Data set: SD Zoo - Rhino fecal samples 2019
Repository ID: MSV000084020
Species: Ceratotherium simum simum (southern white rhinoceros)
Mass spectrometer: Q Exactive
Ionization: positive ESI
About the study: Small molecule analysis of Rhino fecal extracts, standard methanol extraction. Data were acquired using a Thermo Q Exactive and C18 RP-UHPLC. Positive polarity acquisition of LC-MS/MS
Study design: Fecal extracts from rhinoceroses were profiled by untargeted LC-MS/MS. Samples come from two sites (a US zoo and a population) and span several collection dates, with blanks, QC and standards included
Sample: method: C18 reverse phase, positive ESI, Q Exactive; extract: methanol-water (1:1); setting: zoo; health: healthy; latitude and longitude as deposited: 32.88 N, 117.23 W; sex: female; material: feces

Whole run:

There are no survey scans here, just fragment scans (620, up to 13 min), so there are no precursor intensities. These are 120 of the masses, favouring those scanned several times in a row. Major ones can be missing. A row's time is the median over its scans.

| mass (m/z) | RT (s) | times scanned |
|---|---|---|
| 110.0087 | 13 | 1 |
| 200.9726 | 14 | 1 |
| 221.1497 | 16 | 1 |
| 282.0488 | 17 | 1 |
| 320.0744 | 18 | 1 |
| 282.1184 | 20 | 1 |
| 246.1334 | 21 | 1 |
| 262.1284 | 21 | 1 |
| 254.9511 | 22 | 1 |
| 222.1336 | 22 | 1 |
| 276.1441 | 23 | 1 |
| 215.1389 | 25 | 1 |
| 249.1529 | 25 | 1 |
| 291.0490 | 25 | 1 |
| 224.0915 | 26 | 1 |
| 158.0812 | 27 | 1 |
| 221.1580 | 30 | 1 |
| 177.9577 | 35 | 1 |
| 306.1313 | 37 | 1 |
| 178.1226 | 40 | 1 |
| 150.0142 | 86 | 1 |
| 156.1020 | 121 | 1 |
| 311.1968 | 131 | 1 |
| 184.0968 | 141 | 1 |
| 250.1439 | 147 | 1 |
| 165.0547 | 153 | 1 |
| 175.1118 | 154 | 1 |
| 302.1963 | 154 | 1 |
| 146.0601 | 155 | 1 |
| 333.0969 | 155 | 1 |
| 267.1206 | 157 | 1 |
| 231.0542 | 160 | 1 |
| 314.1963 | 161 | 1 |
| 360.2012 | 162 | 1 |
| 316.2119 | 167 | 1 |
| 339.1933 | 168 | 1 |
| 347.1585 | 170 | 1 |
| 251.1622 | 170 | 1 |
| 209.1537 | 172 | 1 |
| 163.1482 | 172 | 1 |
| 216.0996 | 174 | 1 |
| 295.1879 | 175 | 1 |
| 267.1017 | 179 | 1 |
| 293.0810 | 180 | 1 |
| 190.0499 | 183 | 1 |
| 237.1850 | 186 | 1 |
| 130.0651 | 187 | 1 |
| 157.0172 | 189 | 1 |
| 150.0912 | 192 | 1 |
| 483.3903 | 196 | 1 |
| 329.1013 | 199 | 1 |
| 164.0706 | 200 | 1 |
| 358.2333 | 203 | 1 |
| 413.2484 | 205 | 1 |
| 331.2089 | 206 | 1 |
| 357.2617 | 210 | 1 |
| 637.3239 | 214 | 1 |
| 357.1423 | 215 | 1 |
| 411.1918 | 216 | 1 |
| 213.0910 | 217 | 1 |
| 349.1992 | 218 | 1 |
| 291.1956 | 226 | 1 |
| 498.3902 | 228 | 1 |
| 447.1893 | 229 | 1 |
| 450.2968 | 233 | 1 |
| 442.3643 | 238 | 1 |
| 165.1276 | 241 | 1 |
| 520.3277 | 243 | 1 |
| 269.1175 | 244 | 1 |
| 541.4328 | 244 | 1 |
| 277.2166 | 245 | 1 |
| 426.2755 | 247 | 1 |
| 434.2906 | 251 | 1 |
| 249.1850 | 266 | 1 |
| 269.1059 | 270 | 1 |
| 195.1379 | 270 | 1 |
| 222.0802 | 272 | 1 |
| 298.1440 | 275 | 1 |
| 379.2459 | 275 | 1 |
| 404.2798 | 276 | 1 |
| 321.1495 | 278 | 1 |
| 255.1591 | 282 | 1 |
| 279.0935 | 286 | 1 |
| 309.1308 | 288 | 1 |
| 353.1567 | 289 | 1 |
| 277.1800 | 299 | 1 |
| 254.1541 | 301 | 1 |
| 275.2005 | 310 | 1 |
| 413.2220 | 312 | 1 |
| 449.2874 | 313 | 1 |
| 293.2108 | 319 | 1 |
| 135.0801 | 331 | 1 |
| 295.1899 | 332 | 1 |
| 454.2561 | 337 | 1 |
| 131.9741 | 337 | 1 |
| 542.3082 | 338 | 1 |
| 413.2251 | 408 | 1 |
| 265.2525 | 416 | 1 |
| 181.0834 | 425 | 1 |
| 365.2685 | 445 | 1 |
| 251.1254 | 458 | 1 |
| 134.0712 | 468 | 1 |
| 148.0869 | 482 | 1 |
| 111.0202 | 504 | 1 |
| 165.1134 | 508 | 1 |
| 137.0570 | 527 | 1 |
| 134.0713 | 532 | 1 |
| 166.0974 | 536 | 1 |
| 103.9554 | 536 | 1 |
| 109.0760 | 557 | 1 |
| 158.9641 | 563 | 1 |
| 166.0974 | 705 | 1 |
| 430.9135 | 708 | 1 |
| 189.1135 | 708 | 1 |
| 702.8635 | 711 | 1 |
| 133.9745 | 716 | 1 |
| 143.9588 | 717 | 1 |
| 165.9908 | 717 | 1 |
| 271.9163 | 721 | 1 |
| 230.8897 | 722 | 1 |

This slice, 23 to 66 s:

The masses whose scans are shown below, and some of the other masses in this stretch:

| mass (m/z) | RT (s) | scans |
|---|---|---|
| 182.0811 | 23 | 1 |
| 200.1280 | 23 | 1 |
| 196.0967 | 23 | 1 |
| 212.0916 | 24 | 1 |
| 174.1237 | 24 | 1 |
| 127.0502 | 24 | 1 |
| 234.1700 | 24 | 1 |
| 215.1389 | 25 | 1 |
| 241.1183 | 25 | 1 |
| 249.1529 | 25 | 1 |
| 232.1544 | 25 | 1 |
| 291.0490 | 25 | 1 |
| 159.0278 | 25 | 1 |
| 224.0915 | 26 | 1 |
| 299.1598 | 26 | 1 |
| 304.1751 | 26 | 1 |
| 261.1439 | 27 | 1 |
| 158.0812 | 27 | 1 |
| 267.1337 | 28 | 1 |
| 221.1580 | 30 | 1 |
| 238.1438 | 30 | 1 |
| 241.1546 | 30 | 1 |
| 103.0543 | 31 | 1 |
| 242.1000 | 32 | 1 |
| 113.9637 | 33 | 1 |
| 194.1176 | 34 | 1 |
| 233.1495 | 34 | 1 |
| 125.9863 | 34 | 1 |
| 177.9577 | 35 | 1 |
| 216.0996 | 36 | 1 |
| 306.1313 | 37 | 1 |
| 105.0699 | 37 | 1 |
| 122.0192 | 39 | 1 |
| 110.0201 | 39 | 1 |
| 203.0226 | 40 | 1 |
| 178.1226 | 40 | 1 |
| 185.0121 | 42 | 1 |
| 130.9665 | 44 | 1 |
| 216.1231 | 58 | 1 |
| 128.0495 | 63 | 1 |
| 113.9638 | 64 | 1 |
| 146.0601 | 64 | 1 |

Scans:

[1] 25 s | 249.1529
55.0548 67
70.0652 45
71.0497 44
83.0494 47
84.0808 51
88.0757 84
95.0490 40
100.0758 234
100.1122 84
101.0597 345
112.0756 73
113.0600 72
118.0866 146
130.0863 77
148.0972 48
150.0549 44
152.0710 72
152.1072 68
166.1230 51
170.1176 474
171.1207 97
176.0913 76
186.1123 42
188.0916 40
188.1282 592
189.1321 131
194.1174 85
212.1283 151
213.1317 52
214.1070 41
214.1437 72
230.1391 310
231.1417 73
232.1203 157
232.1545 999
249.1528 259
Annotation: Tentative composition C11H22NO5+. The selected precursor is its M+1 isotope peak. (p = 0.53)

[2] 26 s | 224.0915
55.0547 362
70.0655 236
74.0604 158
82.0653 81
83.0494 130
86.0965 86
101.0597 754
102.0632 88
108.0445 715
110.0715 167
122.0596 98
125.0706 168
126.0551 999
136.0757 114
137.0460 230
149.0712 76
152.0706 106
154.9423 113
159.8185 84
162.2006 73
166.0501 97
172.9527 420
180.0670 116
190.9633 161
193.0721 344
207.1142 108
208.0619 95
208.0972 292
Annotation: C11H14NO4+; most likely C11H13NO4 as [M+H]+. No structure assigned. (p = 0.75).
Annotated peaks: 55.0547 C4H7+ | 70.0655 C4H8N+ | 74.0604 C3H8NO+ | 82.0653 C5H8N+ | 83.0494 C5H7O+ | 101.0597 C5H9O2+ | 108.0445 C6H6NO+ | 122.0596 C7H8NO+ | 126.0551 C6H8NO2+ (loss of C5H6O2) | 136.0757 C8H10NO+ (loss of C3H4O3) | 152.0706 C8H10NO2+ (loss of C3H4O2) | 166.0501 C8H8NO3+ (loss of C3H6O)

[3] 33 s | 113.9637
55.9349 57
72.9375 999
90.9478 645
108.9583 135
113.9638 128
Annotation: Probably not a sample metabolite as such: iron adduct ion, FeC2H4NO+. (p = 0.97)

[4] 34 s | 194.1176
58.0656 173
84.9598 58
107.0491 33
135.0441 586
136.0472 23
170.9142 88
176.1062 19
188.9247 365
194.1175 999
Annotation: Tentatively (4-carboxyphenyl)methyl-trimethylazanium, C[N+](C)(C)Cc1ccc(C(=O)O)cc1 (C11H16NO2, [M]+). (p = 0.67). Likely class: Benzene and substituted derivatives.
Annotated peaks: 58.0656 C3H8N+ | 107.0491 C7H7O+ (loss of C4H9NO) | 135.0441 C8H7O2+ (loss of C3H9N) | 194.1175 C11H16NO2+ precursor
Structure candidates for C11H16NO2 [M]+, most likely first: (4-carboxyphenyl)methyl-trimethylazanium, C[N+](C)(C)Cc1ccc(C(=O)O)cc1 (0.67) | (3-carboxyphenyl)methyl-trimethylazanium, C[N+](C)(C)Cc1cccc(C(=O)O)c1 (0.03) | none of these (0.30)

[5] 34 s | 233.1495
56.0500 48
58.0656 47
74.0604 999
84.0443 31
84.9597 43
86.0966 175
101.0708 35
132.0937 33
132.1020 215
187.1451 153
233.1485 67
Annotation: C10H21N2O4+; most likely C10H20N2O4 as [M+H]+. No structure assigned. (p = 0.99). Likely class: Carboxylic acids and derivatives.
Annotated peaks: 56.0500 C3H6N+ | 58.0656 C3H8N+ | 74.0604 C3H8NO+ | 86.0966 C5H12N+ | 132.1020 C6H14NO2+ | 187.1451 C9H19N2O2+ (loss of CH2O2) | 233.1485 C10H21N2O4+ precursor

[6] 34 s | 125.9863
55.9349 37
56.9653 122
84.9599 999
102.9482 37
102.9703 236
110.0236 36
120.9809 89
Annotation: Probably not a sample metabolite as such: calcium adduct ion, CaC3H4NO2+. (p = 0.65)

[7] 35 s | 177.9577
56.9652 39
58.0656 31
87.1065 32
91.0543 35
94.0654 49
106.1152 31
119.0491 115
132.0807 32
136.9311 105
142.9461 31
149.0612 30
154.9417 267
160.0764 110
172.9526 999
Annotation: Reads as inorganic or metal-containing ion. (p = 0.80)

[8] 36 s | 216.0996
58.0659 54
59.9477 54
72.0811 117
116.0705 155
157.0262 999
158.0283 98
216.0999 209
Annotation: Ion formula C11H15NNaO2+; adduct and structure open. A better scan would help confirm this. (p = 0.91).
Annotated peaks: 58.0659 C3H8N+ | 72.0811 C4H10N+ | 116.0705 C5H10NO2+ | 157.0262 C8H6NaO2+ (loss of C3H9N) | 216.0999 C11H15NNaO2+ precursor

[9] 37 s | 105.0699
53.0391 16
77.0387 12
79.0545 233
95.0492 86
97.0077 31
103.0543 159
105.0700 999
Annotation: Ion formula C8H9+; adduct and structure open.

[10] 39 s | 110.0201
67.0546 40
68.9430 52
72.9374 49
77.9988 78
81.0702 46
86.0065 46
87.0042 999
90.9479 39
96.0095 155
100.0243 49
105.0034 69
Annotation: Reads as inorganic or metal-containing ion. (p = 0.92)

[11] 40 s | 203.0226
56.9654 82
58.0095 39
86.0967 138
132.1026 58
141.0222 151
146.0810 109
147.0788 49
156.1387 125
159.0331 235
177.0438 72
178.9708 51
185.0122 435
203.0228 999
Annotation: Probably not a sample metabolite as such: calcium adduct ion, CaC6H11O5+. (p = 0.80)

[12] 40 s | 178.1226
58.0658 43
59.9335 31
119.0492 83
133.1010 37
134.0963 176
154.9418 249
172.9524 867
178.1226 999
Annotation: Tentative composition C11H16NO+.

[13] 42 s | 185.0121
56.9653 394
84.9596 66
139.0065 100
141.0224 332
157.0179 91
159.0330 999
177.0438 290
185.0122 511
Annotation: Probably not a sample metabolite as such: calcium adduct ion, CaC6H9O4+. (p = 0.71)

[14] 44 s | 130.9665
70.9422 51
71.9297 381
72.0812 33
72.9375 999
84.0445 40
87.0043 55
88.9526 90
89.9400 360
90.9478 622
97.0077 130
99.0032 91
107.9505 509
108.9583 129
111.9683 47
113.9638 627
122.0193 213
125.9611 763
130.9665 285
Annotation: Reads as inorganic or metal-containing ion. (p = 0.80)

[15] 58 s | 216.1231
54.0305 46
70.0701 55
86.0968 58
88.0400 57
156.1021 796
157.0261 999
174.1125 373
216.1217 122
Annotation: Tentative composition C10H18NO4+. (p = 0.66).
Annotated peaks: 86.0968 C5H12N+ | 88.0400 C3H6NO2+ | 156.1021 C8H14NO2+ (loss of C2H4O2) | 174.1125 C8H16NO3+ (loss of C2H2O) | 216.1217 C10H18NO4+ precursor

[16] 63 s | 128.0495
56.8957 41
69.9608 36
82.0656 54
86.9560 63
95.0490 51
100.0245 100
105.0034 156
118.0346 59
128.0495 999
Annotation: Tentative composition C9H6N+. This ion alone may not settle the call.

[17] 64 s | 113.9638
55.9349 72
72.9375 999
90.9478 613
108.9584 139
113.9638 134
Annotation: Probably not a sample metabolite as such: iron adduct ion, FeC2H4NO+. (p = 0.97)

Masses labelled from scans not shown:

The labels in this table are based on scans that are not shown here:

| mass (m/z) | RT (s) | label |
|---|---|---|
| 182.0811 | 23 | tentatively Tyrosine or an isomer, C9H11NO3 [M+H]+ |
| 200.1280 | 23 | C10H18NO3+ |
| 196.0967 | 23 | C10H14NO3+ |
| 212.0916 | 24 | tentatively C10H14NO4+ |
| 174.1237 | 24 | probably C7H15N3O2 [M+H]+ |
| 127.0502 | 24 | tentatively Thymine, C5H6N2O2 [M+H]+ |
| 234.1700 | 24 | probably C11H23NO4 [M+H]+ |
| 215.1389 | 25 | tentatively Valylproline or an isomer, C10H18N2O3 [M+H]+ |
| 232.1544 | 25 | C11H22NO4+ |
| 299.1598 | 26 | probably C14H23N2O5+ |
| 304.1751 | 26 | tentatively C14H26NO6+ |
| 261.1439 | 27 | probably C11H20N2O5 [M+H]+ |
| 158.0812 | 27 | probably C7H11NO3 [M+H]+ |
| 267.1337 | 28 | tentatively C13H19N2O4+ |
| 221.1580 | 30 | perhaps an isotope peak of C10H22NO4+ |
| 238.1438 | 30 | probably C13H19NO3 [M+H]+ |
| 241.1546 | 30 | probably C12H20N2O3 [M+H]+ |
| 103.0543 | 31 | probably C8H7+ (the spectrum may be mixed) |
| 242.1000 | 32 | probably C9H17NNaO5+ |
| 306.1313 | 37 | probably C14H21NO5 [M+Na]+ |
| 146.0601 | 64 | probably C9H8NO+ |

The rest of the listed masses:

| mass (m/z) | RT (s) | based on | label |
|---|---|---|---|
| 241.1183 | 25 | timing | probably [M+NH4]+ of the molecule that gives 224.0915 (C11H13NO4) |
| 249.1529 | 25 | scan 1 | perhaps an isotope peak of C11H22NO5+ |
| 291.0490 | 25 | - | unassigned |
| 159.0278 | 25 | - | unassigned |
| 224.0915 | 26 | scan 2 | probably C11H13NO4 [M+H]+ |
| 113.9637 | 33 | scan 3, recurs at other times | probably an iron adduct ion (perhaps background, or a peak's tail) |
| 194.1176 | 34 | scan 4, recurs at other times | tentatively (4-carboxyphenyl)methyl-trimethylazanium, C11H16NO2 [M]+, usually a lab contaminant (perhaps background, or a peak's tail) |
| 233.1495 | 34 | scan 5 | probably C10H20N2O4 [M+H]+ |
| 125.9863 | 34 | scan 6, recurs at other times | probably a calcium adduct ion (perhaps background, or a peak's tail) |
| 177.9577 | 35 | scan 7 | probably an inorganic or metal-containing ion |
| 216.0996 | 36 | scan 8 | probably C11H15NNaO2+ |
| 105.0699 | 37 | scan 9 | probably C8H9+ |
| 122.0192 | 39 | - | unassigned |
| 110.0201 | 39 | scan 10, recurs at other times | probably an inorganic or metal-containing ion (perhaps background, or a peak's tail) |
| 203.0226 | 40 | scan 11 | probably a calcium adduct ion |
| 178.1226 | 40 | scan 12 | tentatively C11H16NO+ |
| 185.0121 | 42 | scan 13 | probably a calcium adduct ion |
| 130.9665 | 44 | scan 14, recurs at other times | probably an inorganic or metal-containing ion (perhaps background, or a peak's tail) |
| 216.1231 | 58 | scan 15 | tentatively C10H18NO4+ |
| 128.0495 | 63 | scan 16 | tentatively C9H6N+ |
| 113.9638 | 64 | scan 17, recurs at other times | probably an iron adduct ion (perhaps background, or a peak's tail) |

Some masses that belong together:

- At 26 s, 2 masses probably come from one molecule, C11H13NO4: 224.0915 [M+H]+ and 241.1183 [M+NH4]+.